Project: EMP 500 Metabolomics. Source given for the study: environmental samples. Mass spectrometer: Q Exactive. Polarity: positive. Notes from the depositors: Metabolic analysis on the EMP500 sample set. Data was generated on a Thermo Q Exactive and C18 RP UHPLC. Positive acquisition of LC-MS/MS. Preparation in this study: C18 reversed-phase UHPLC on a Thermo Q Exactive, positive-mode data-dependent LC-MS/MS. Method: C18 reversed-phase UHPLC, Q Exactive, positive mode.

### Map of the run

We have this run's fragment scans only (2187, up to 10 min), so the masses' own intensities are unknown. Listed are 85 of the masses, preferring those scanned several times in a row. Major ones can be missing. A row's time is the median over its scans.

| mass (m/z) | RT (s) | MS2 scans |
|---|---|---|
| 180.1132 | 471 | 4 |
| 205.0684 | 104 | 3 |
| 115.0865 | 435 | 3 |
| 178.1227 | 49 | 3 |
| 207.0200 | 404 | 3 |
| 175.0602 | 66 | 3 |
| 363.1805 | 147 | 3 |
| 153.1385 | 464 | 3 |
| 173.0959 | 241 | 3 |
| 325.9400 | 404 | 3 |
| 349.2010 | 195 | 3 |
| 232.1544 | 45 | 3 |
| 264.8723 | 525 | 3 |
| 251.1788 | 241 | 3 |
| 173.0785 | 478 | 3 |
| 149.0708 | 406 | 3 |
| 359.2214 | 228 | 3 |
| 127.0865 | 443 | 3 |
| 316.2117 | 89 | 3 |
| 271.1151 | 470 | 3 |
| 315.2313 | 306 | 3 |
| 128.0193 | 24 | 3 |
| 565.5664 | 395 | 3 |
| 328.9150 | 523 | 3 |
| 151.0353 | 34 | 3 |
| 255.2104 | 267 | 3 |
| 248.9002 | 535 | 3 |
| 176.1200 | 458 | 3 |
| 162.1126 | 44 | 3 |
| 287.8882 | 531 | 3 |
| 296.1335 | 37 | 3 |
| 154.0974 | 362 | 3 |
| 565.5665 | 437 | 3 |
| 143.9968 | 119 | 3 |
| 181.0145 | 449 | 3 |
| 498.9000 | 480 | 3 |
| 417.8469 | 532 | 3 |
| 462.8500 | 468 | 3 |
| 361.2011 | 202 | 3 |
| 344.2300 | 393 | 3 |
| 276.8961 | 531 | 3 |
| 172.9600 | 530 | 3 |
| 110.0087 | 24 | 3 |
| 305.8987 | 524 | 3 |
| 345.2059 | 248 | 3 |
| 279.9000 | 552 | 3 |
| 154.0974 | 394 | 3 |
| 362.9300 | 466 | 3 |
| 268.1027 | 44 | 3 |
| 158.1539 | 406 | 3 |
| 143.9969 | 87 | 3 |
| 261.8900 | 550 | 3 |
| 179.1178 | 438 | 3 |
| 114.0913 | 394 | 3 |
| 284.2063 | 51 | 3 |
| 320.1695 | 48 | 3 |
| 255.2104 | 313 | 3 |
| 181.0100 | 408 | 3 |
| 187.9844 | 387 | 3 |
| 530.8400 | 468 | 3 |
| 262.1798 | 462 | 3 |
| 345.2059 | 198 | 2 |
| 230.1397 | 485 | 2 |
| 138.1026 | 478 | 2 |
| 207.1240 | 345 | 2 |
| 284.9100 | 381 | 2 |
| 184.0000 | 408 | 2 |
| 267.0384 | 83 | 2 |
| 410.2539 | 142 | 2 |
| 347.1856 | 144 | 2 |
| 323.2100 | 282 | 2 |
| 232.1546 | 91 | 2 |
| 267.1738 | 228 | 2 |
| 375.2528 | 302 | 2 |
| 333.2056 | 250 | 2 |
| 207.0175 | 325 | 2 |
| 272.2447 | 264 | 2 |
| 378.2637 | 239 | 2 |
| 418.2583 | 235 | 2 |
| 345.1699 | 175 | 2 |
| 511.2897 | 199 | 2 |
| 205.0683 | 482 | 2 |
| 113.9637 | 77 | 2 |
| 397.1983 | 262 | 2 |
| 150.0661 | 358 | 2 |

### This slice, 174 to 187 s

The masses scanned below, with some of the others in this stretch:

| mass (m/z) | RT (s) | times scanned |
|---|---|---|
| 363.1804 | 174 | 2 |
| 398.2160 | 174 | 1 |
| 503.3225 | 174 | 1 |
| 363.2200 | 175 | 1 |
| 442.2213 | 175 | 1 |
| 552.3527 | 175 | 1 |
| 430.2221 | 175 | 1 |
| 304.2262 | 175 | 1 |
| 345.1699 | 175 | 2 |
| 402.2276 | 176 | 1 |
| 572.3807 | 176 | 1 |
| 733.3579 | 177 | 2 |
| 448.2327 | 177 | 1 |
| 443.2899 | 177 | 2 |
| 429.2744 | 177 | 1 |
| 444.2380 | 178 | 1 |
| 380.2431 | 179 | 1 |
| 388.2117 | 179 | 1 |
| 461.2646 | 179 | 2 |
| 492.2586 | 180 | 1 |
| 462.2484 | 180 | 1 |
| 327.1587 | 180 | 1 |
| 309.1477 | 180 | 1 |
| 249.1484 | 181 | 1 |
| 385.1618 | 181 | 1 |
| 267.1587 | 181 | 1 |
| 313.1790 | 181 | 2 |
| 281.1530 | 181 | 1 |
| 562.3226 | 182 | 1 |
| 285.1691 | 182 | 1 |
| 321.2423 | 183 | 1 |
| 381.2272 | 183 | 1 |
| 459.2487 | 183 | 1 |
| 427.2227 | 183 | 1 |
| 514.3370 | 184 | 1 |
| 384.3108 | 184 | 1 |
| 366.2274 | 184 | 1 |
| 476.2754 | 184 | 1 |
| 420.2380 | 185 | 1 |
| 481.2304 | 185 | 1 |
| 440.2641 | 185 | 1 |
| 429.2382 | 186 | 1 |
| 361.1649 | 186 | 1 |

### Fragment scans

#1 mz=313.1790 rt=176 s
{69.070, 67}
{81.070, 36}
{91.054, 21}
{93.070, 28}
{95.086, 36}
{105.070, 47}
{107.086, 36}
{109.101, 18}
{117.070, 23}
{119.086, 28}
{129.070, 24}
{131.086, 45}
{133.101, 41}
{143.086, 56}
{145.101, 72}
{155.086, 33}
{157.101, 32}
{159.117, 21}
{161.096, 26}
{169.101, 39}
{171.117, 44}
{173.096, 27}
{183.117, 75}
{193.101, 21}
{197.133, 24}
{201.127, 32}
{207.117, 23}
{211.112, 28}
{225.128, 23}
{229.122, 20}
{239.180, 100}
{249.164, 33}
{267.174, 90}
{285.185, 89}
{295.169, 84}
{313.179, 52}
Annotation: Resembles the [M+H-H2O]+ spectrum of 7-hydroxy-1,4a-dimethyl-9-oxo-7-propan-2-yl-2,3,4,4b,5,6,10,10a-octahydrophenanthrene-1-carboxylic acid (CC(C)C1(O)C=C2C(=O)CC3C(C)(C(=O)O)CCCC3(C)C2CC1, m/z 317.2111); the precursor differs by -H4. Ion formula C20H25O3+. Treat the relationship as a lead only.
Assigned peaks:
- 81.070 C6H9+
- 91.054 C7H7+
- 93.070 C7H9+
- 95.086 C7H11+
- 105.070 C8H9+
- 107.086 C8H11+
- 109.101 C8H13+
- 117.070 C9H9+
- 119.086 C9H11+
- 129.070 C10H9+
- 131.086 C10H11+
- 133.101 C10H13+
- 143.086 C11H11+
- 145.101 C11H13+
- 155.086 C12H11+
- 157.101 C12H13+
- 159.117 C12H15+
- 161.096 C11H13O+
- 169.101 C13H13+
- 171.117 C13H15+
- 173.096 C12H13O+
- 183.117 C14H15+
- 193.101 C15H13+
- 197.133 C15H17+
- 201.127 C14H17O+
- 207.117 C16H15+
- 211.112 C15H15O+
- 239.180 C18H23+ loss of C2H2O3
- 249.164 C19H21+ loss of CH2O2 + H2O
- 267.174 C19H23O+ loss of CH2O2
- 295.169 C20H23O2+ loss of H2O
- 313.179 precursor

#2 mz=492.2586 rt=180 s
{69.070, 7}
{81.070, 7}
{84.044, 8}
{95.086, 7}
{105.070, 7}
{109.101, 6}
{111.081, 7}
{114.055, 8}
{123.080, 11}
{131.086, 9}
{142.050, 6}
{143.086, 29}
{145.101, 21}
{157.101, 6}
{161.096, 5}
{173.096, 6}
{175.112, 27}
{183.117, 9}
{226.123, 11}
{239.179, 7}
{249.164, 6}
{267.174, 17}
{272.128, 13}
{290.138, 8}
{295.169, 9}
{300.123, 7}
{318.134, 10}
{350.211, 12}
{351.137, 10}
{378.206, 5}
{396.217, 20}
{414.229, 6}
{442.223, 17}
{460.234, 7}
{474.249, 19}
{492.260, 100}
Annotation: Composition C26H38NO8+; not identified further. Confidence 0.97.
Assigned peaks:
- 69.070 C5H9+
- 81.070 C6H9+
- 84.044 C4H6NO+
- 95.086 C7H11+
- 105.070 C8H9+
- 109.101 C8H13+
- 111.081 C7H11O+
- 114.055 C5H8NO2+
- 123.080 C8H11O+
- 131.086 C10H11+
- 142.050 C6H8NO3+
- 143.086 C11H11+
- 145.101 C11H13+
- 157.101 C12H13+
- 161.096 C11H13O+
- 173.096 C12H13O+
- 175.112 C12H15O+
- 183.117 C14H15+
- 226.123 C15H16NO+
- 239.179 C18H23+
- 249.164 C19H21+
- 267.174 C19H23O+
- 272.128 C16H18NO3+
- 290.138 C16H20NO4+
- 295.169 C20H23O2+
- 300.123 C17H18NO4+
- 318.134 C17H20NO5+
- 350.211 C23H28NO2+
- 378.206 C24H28NO3+
- 396.217 C24H30NO4+
- 414.229 C24H32NO5+ loss of C2H6O3
- 442.223 C25H32NO6+
- 460.234 C25H34NO7+ loss of CH4O
- 474.249 C26H36NO7+ loss of H2O
- 492.260 precursor

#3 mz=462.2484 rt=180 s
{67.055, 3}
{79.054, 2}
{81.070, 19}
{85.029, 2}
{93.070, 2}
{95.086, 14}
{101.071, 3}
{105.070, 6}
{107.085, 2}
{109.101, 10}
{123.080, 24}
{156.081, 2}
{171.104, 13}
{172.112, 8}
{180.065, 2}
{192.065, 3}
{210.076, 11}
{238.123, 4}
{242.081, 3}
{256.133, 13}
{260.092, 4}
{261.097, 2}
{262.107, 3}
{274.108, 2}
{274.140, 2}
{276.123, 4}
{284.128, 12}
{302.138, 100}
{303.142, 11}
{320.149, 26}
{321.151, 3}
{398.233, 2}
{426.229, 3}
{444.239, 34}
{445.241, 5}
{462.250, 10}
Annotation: C25H36NO7+; most likely C25H35NO7 as [M+H]+. No structure assigned. Confidence 0.81.
Assigned peaks:
- 81.070 C6H9+
- 95.086 C7H11+
- 105.070 C8H9+
- 109.101 C8H13+
- 123.080 C8H11O+
- 171.104 C12H13N+•
- 172.112 C12H14N+
- 210.076 C10H12NO4+
- 256.133 C16H18NO2+
- 260.092 C14H14NO4+
- 284.128 C17H18NO3+
- 302.138 C17H20NO4+
- 320.149 C17H22NO5+
- 444.239 C25H34NO6+ loss of H2O
- 462.250 precursor

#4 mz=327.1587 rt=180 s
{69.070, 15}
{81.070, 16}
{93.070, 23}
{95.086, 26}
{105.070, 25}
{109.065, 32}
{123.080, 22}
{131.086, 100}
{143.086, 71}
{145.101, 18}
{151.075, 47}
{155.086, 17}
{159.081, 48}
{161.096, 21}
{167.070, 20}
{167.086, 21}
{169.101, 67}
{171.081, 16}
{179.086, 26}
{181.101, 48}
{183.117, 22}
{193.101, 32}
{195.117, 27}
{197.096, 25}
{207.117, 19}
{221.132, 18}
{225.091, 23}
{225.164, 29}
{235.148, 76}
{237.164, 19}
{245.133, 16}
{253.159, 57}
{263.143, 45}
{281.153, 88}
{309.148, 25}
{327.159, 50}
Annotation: Composition C20H23O4+; not identified further. Confidence 1.00.
Assigned peaks:
- 69.070 C5H9+
- 81.070 C6H9+
- 93.070 C7H9+
- 95.086 C7H11+
- 105.070 C8H9+
- 109.065 C7H9O+
- 123.080 C8H11O+
- 131.086 C10H11+
- 143.086 C11H11+
- 145.101 C11H13+
- 151.075 C9H11O2+
- 155.086 C12H11+
- 159.081 C11H11O+
- 161.096 C11H13O+
- 167.070 C9H11O3+
- 167.086 C13H11+
- 169.101 C13H13+
- 171.081 C12H11O+
- 179.086 C14H11+
- 181.101 C14H13+
- 183.117 C14H15+
- 193.101 C15H13+
- 195.117 C15H15+
- 197.096 C14H13O+
- 207.117 C16H15+
- 221.132 C17H17+
- 225.091 C15H13O2+
- 225.164 C17H21+
- 235.148 C18H19+ loss of C2H4O4
- 237.164 C18H21+ loss of C2H2O4
- 245.133 C19H17+
- 253.159 C18H21O+ loss of C2H2O3
- 263.143 C19H19O+ loss of CH2O2 + H2O
- 281.153 C19H21O2+ loss of CH2O2
- 309.148 C20H21O3+ loss of H2O
- 327.159 precursor

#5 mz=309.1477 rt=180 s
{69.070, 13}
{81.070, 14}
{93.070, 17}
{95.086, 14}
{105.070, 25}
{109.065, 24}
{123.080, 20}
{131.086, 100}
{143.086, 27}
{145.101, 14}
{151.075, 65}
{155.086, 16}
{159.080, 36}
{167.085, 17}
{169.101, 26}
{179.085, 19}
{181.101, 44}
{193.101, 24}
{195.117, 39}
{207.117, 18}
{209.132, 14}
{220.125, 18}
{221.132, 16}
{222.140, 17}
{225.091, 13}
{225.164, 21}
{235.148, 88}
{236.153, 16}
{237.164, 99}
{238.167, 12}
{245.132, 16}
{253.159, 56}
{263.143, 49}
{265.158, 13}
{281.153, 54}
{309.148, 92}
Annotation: Ion formula probably C20H21O3+. Confidence 0.78.
Assigned peaks:
- 69.070 C5H9+
- 81.070 C6H9+
- 93.070 C7H9+
- 95.086 C7H11+
- 105.070 C8H9+
- 109.065 C7H9O+
- 123.080 C8H11O+
- 131.086 C10H11+
- 143.086 C11H11+
- 145.101 C11H13+
- 151.075 C9H11O2+
- 155.086 C12H11+
- 159.080 C11H11O+
- 167.085 C13H11+
- 169.101 C13H13+
- 179.085 C14H11+
- 181.101 C14H13+
- 193.101 C15H13+
- 195.117 C15H15+
- 207.117 C16H15+
- 209.132 C16H17+
- 220.125 C17H16+•
- 221.132 C17H17+ loss of C3H4O3
- 222.140 C17H18+•
- 225.091 C15H13O2+ loss of C5H8O
- 225.164 C17H21+ loss of C3O3
- 235.148 C18H19+ loss of C2H2O3
- 237.164 C18H21+ loss of C2O3
- 245.132 C19H17+ loss of CH2O2 + H2O
- 253.159 C18H21O+ loss of C2O2
- 263.143 C19H19O+ loss of CH2O2
- 265.158 C19H21O+ loss of CO2
- 281.153 C19H21O2+ loss of CO
- 309.148 precursor

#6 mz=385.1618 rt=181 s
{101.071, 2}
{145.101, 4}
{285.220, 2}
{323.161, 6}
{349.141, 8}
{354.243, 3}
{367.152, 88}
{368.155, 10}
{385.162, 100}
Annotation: C20H26NaO6+; most likely C20H26O6 as [M+Na]+. No structure assigned. Confidence 0.96.
Assigned peaks:
- 145.101 C11H13+
- 323.161 C19H24NaO3+ loss of CH2O3
- 367.152 C20H24NaO5+ loss of H2O
- 385.162 precursor

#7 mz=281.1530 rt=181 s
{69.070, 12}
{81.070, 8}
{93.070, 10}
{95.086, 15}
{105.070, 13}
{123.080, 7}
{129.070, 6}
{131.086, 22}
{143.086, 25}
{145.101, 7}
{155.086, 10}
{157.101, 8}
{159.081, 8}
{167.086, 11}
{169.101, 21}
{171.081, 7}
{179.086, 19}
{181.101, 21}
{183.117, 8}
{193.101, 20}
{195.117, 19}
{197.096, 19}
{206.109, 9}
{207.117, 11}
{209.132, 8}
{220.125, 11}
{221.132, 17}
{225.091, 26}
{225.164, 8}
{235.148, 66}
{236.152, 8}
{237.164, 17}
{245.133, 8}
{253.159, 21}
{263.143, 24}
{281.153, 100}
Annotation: Composition C19H21O2+; not identified further. Confidence 1.00.
Assigned peaks:
- 69.070 C5H9+
- 81.070 C6H9+
- 93.070 C7H9+
- 95.086 C7H11+
- 105.070 C8H9+
- 123.080 C8H11O+
- 129.070 C10H9+
- 131.086 C10H11+
- 143.086 C11H11+
- 145.101 C11H13+
- 155.086 C12H11+
- 157.101 C12H13+
- 159.081 C11H11O+
- 167.086 C13H11+
- 169.101 C13H13+
- 171.081 C12H11O+
- 179.086 C14H11+
- 181.101 C14H13+
- 183.117 C14H15+ loss of C5H6O2
- 193.101 C15H13+ loss of C4H8O2
- 195.117 C15H15+ loss of C4H6O2
- 197.096 C14H13O+ loss of C5H8O
- 206.109 C16H14+•
- 207.117 C16H15+ loss of C3H6O2
- 209.132 C16H17+ loss of C3H4O2
- 220.125 C17H16+•
- 221.132 C17H17+ loss of C2H4O2
- 225.091 C15H13O2+ loss of C4H8
- 225.164 C17H21+ loss of C2O2
- 235.148 C18H19+ loss of CH2O2
- 237.164 C18H21+ loss of CO2
- 245.133 C19H17+ loss of 2 H2O
- 253.159 C18H21O+ loss of CO
- 263.143 C19H19O+ loss of H2O
- 281.153 precursor

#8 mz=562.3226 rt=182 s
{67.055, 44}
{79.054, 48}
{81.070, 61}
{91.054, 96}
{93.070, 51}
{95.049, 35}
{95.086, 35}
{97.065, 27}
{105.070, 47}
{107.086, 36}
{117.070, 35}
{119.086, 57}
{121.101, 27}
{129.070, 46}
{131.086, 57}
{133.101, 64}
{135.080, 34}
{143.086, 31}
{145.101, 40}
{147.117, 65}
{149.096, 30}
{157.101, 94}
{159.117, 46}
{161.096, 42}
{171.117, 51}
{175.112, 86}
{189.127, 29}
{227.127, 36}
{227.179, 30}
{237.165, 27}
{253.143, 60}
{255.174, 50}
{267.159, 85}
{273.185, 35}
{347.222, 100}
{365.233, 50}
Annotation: C27H48NO11+; most likely C27H44O11 as [M+NH4]+. No structure assigned. Confidence 0.98.
Assigned peaks:
- 67.055 C5H7+
- 79.054 C6H7+
- 81.070 C6H9+
- 91.054 C7H7+
- 93.070 C7H9+
- 95.049 C6H7O+
- 95.086 C7H11+
- 97.065 C6H9O+
- 105.070 C8H9+
- 107.086 C8H11+
- 117.070 C9H9+
- 119.086 C9H11+
- 121.101 C9H13+
- 129.070 C10H9+
- 131.086 C10H11+
- 133.101 C10H13+
- 135.080 C9H11O+
- 143.086 C11H11+
- 145.101 C11H13+
- 147.117 C11H15+
- 149.096 C10H13O+
- 157.101 C12H13+
- 159.117 C12H15+
- 161.096 C11H13O+
- 171.117 C13H15+
- 175.112 C12H15O+
- 189.127 C13H17O+
- 227.127 C12H19O4+
- 227.179 C17H23+
- 237.165 C18H21+
- 253.143 C14H21O4+
- 255.174 C18H23O+
- 267.159 C15H23O4+
- 273.185 C18H25O2+
- 365.233 C21H33O5+

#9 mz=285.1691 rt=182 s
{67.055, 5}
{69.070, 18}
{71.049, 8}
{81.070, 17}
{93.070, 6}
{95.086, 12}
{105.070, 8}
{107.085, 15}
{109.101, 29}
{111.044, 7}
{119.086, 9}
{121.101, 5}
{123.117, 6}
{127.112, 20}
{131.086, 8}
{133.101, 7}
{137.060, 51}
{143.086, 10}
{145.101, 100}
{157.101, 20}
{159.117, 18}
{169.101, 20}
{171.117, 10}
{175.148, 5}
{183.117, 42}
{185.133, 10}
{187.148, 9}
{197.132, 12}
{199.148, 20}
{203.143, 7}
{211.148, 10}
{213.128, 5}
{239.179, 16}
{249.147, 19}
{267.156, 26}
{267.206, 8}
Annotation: Composition C15H25O5+; not identified further. Confidence 0.98.
Assigned peaks:
- 67.055 C5H7+
- 69.070 C5H9+
- 71.049 C4H7O+
- 81.070 C6H9+
- 93.070 C7H9+
- 95.086 C7H11+
- 105.070 C8H9+
- 107.085 C8H11+
- 109.101 C8H13+
- 111.044 C6H7O2+
- 119.086 C9H11+
- 121.101 C9H13+
- 123.117 C9H15+
- 127.112 C8H15O+
- 131.086 C10H11+
- 133.101 C10H13+
- 137.060 C8H9O2+
- 143.086 C11H11+
- 145.101 C11H13+
- 157.101 C12H13+
- 159.117 C12H15+
- 169.101 C13H13+
- 171.117 C13H15+
- 175.148 C13H19+
- 183.117 C14H15+
- 185.133 C14H17+
- 187.148 C14H19+
- 203.143 C14H19O+
- 213.128 C15H17O+
- 249.147 C15H21O3+ loss of 2 H2O

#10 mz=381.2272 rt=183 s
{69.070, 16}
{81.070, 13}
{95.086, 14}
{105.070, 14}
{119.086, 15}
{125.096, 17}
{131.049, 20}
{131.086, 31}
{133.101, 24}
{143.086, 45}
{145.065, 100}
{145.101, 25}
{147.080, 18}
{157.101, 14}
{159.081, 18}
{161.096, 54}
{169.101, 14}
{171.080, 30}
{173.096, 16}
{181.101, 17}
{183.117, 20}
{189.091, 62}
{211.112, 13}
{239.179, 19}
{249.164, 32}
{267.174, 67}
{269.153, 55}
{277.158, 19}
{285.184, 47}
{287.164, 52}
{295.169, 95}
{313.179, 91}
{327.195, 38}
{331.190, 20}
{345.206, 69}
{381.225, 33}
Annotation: Ion formula probably C21H33O6+. Confidence 0.88.
Assigned peaks:
- 69.070 C5H9+
- 81.070 C6H9+
- 95.086 C7H11+
- 105.070 C8H9+
- 119.086 C9H11+
- 125.096 C8H13O+
- 131.049 C9H7O+
- 131.086 C10H11+
- 133.101 C10H13+
- 143.086 C11H11+
- 145.065 C10H9O+
- 145.101 C11H13+
- 147.080 C10H11O+
- 157.101 C12H13+
- 159.081 C11H11O+
- 161.096 C11H13O+
- 169.101 C13H13+
- 171.080 C12H11O+
- 173.096 C12H13O+
- 181.101 C14H13+
- 183.117 C14H15+
- 189.091 C12H13O2+
- 239.179 C18H23+
- 249.164 C19H21+
- 267.174 C19H23O+
- 269.153 C18H21O2+
- 277.158 C20H21O+
- 285.184 C19H25O2+
- 287.164 C18H23O3+
- 295.169 C20H23O2+
- 313.179 C20H25O3+
- 327.195 C21H27O3+ loss of 3 H2O
- 331.190 C20H27O4+
- 345.206 C21H29O4+ loss of 2 H2O
- 381.225 precursor

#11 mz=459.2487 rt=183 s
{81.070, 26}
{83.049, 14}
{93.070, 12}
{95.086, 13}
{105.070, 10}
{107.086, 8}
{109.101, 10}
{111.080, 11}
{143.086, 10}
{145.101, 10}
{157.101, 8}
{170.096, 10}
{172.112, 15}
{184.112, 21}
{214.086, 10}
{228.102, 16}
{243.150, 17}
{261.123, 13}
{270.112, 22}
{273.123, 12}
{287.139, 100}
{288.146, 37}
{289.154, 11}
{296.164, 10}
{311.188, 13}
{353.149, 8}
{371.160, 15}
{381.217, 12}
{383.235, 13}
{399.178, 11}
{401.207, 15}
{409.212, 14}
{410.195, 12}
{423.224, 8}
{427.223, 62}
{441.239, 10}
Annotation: C25H35N2O6+; most likely C25H34N2O6 as [M+H]+. No structure assigned. Confidence 0.84.
Assigned peaks:
- 81.070 C6H9+
- 83.049 C5H7O+
- 93.070 C7H9+
- 95.086 C7H11+
- 105.070 C8H9+
- 107.086 C8H11+
- 109.101 C8H13+
- 111.080 C7H11O+
- 143.086 C11H11+
- 145.101 C11H13+
- 157.101 C12H13+
- 170.096 C12H12N+
- 172.112 C12H14N+
- 184.112 C13H14N+
- 214.086 C13H12NO2+
- 228.102 C14H14NO2+
- 243.150 C15H19N2O+
- 261.123 C14H17N2O3+
- 270.112 C16H16NO3+
- 273.123 C15H17N2O3+
- 287.139 C16H19N2O3+
- 288.146 C16H20N2O3+•
- 289.154 C16H21N2O3+
- 296.164 C19H22NO2+
- 311.188 C20H25NO2+•
- 371.160 C20H23N2O5+ loss of C5H12O
- 381.217 C23H29N2O3+ loss of C2H6O3
- 383.235 C23H31N2O3+ loss of C2H4O3
- 399.178 C23H27O6+ loss of C2H8N2
- 401.207 C22H29N2O5+ loss of C3H6O
- 409.212 C24H29N2O4+
- 410.195 C24H28NO5+
- 427.223 C24H31N2O5+ loss of CH4O
- 441.239 C25H33N2O5+ loss of H2O

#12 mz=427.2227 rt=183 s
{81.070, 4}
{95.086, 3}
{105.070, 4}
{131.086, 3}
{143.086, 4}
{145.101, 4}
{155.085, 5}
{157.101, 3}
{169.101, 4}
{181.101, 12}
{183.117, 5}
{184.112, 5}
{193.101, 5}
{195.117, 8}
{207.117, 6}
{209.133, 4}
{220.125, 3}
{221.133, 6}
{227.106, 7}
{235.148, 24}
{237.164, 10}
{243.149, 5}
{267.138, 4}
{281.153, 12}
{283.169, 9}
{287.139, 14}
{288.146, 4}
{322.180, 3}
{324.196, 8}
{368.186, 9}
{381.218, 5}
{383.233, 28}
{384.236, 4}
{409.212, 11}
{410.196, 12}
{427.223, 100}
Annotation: Composition C24H31N2O5+; not identified further. Confidence 0.97.
Assigned peaks:
- 81.070 C6H9+
- 95.086 C7H11+
- 105.070 C8H9+
- 131.086 C10H11+
- 143.086 C11H11+
- 145.101 C11H13+
- 155.085 C12H11+
- 157.101 C12H13+
- 169.101 C13H13+
- 181.101 C14H13+
- 183.117 C14H15+
- 184.112 C13H14N+
- 193.101 C15H13+
- 195.117 C15H15+
- 207.117 C16H15+
- 209.133 C16H17+
- 220.125 C17H16+•
- 221.133 C17H17+
- 227.106 C15H15O2+
- 235.148 C18H19+
- 237.164 C18H21+
- 243.149 C15H19N2O+
- 267.138 C18H19O2+
- 281.153 C19H21O2+
- 283.169 C19H23O2+
- 287.139 C16H19N2O3+
- 288.146 C16H20N2O3+•
- 322.180 C21H24NO2+
- 324.196 C21H26NO2+
- 368.186 C22H26NO4+ loss of C2H5NO
- 381.218 C23H29N2O3+ loss of CH2O2
- 383.233 C23H31N2O3+ loss of CO2
- 409.212 C24H29N2O4+ loss of H2O
- 410.196 C24H28NO5+ loss of NH3
- 427.223 precursor

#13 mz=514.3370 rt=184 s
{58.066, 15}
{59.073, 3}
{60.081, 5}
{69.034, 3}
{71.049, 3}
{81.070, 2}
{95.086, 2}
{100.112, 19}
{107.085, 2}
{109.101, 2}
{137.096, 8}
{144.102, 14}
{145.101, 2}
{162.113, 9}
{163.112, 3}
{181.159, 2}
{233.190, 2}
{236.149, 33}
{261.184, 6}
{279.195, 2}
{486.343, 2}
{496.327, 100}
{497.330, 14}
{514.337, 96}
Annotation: Ion formula probably C27H48NO8+. Confidence 0.67.
Assigned peaks:
- 58.066 C3H8N+
- 60.081 C3H10N+
- 100.112 C6H14N+
- 137.096 C9H13O+
- 144.102 C7H14NO2+
- 162.113 C7H16NO3+
- 236.149 C10H22NO5+
- 261.184 C17H25O2+
- 496.327 C27H46NO7+ loss of H2O
- 514.337 precursor

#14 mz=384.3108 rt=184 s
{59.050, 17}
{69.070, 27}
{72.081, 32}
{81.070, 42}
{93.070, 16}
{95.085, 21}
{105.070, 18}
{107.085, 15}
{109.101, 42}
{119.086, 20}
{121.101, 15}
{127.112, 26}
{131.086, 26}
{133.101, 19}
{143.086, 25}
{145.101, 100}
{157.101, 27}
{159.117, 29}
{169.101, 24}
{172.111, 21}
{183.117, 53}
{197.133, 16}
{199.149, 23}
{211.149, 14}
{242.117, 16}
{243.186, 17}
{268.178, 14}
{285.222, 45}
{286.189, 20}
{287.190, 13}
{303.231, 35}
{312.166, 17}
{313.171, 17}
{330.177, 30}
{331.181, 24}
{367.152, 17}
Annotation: Ion formula probably C22H42NO4+. Confidence 0.59.
Assigned peaks:
- 59.050 C3H7O+
- 69.070 C5H9+
- 72.081 C4H10N+
- 81.070 C6H9+
- 93.070 C7H9+
- 95.085 C7H11+
- 105.070 C8H9+
- 107.085 C8H11+
- 109.101 C8H13+
- 119.086 C9H11+
- 121.101 C9H13+
- 127.112 C8H15O+
- 131.086 C10H11+
- 133.101 C10H13+
- 143.086 C11H11+
- 145.101 C11H13+
- 157.101 C12H13+
- 159.117 C12H15+
- 169.101 C13H13+
- 183.117 C14H15+
- 197.133 C15H17+
- 199.149 C15H19+
- 211.149 C16H19+
- 285.222 C20H29O+
- 303.231 C20H31O2+

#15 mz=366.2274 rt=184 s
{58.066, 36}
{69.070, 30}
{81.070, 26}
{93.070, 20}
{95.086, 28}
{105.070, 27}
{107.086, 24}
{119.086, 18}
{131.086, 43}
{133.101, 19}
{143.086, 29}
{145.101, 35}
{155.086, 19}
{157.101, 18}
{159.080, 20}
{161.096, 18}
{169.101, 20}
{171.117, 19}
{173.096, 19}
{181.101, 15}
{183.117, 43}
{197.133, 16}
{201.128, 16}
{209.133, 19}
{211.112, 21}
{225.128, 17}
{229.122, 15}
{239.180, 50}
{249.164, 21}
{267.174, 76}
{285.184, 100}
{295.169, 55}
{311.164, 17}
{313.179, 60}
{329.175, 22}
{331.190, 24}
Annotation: Composition C20H32NO5+; not identified further. Confidence 1.00.
Assigned peaks:
- 69.070 C5H9+
- 81.070 C6H9+
- 93.070 C7H9+
- 95.086 C7H11+
- 105.070 C8H9+
- 107.086 C8H11+
- 119.086 C9H11+
- 131.086 C10H11+
- 133.101 C10H13+
- 143.086 C11H11+
- 145.101 C11H13+
- 155.086 C12H11+
- 157.101 C12H13+
- 159.080 C11H11O+
- 161.096 C11H13O+
- 169.101 C13H13+
- 171.117 C13H15+
- 173.096 C12H13O+
- 181.101 C14H13+
- 183.117 C14H15+
- 197.133 C15H17+
- 201.128 C14H17O+
- 239.180 C18H23+
- 249.164 C19H21+
- 267.174 C19H23O+
- 285.184 C19H25O2+
- 295.169 C20H23O2+
- 313.179 C20H25O3+ loss of 2 H2O + NH3
- 331.190 C20H27O4+ loss of H2O + NH3

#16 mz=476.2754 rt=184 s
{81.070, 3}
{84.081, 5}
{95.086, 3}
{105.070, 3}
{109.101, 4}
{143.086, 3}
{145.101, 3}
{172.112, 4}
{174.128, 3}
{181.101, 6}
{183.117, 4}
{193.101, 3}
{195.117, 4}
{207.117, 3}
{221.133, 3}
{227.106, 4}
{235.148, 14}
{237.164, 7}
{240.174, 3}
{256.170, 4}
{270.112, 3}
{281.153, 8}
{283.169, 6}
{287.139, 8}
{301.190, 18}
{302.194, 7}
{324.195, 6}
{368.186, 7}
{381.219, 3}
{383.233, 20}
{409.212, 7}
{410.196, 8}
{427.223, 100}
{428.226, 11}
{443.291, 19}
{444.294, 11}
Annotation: Comes out with scan 11, and the two masses fit one molecule, C25H34N2O6, as [M+H]+ there and [M+NH4]+ here. Without that clue: Formula candidates: C25H38N3O6+, score 0.10.

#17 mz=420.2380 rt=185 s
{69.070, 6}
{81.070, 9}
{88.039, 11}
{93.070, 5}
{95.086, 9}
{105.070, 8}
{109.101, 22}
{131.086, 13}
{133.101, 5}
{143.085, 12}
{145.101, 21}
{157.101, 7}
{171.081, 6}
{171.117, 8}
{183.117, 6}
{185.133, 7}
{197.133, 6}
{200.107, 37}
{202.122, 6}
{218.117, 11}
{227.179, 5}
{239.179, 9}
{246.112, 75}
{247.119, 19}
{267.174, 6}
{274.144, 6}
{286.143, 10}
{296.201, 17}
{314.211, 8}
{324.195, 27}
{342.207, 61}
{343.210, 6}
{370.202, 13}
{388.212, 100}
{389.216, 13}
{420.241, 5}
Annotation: Ion formula probably C23H34NO6+. Confidence 0.83.
Assigned peaks:
- 69.070 C5H9+
- 81.070 C6H9+
- 88.039 C3H6NO2+
- 93.070 C7H9+
- 95.086 C7H11+
- 105.070 C8H9+
- 109.101 C8H13+
- 131.086 C10H11+
- 133.101 C10H13+
- 143.085 C11H11+
- 145.101 C11H13+
- 157.101 C12H13+
- 171.081 C12H11O+
- 171.117 C13H15+
- 183.117 C14H15+
- 185.133 C14H17+
- 197.133 C15H17+
- 200.107 C13H14NO+
- 202.122 C13H16NO+
- 218.117 C13H16NO2+
- 227.179 C17H23+
- 239.179 C18H23+
- 246.112 C14H16NO3+
- 267.174 C19H23O+
- 274.144 C16H20NO3+
- 286.143 C17H20NO3+
- 296.201 C20H26NO+
- 314.211 C20H28NO2+
- 324.195 C21H26NO2+
- 342.207 C21H28NO3+ loss of C2H6O3
- 370.202 C22H28NO4+
- 388.212 C22H30NO5+ loss of CH4O
- 420.241 precursor

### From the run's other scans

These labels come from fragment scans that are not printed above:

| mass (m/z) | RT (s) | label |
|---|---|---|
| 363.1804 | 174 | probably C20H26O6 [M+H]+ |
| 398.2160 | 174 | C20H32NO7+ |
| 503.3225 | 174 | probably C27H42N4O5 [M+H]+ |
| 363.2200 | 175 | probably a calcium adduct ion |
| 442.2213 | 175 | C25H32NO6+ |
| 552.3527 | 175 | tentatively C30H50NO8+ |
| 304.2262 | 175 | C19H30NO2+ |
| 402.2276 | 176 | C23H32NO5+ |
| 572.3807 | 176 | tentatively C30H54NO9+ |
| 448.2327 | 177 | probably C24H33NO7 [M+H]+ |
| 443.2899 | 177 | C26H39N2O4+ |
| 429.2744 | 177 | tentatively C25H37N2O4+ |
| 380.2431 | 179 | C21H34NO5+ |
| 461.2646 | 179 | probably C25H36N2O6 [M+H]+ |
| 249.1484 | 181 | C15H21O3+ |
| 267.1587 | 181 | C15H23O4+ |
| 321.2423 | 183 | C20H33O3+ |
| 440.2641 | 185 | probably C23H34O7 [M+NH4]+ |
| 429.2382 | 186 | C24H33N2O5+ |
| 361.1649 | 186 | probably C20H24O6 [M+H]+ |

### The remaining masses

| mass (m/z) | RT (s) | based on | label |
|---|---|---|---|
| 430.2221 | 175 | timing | probably [M+H-H2O]+ of the molecule that gives 448.2327 (C24H33NO7) |
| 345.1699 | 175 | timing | probably [M+H-H2O]+ of the molecule that gives 363.1804 (C20H26O6) |
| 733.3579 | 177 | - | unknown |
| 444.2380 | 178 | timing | probably [M+H-H2O]+ of the molecule that gives 462.2484 (C25H35NO7) |
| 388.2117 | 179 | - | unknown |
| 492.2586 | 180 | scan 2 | C26H38NO8+ |
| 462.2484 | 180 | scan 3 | probably C25H35NO7 [M+H]+ |
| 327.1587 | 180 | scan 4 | C20H23O4+ |
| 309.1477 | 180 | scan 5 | tentatively C20H21O3+ |
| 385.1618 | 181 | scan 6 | probably C20H26O6 [M+Na]+ |
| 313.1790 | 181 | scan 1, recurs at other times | C20H25O3+ (perhaps background, or a peak's tail) |
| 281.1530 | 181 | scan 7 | C19H21O2+ |
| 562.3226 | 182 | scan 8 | probably C27H44O11 [M+NH4]+ |
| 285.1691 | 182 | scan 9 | C15H25O5+ |
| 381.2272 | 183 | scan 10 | tentatively C21H33O6+ |
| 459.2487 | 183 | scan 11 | probably C25H34N2O6 [M+H]+ |
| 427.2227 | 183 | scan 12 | C24H31N2O5+ |
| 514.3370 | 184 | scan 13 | tentatively C27H48NO8+ |
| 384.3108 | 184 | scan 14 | tentatively C22H42NO4+ |
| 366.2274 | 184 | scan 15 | C20H32NO5+ |
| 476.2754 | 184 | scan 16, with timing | probably [M+NH4]+ of the molecule that gives 459.2487 (C25H34N2O6) |
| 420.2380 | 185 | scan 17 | tentatively C23H34NO6+ |
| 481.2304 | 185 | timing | probably [M+Na]+ of the molecule that gives 459.2487 (C25H34N2O6) |

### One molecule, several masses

- At 174 s, 2 masses probably come from one molecule, C20H26O6: 363.1804 [M+H]+ and 345.1699 [M+H-H2O]+.
- At 177 s, 2 masses probably come from one molecule, C24H33NO7: 448.2327 [M+H]+ and 430.2221 [M+H-H2O]+.
- At 180 s, 2 masses probably come from one molecule, C25H35NO7: 462.2484 [M+H]+ and 444.2380 [M+H-H2O]+.
- At 183 s, 3 masses probably come from one molecule, C25H34N2O6: 459.2487 [M+H]+, 481.2304 [M+Na]+ and 476.2754 [M+NH4]+.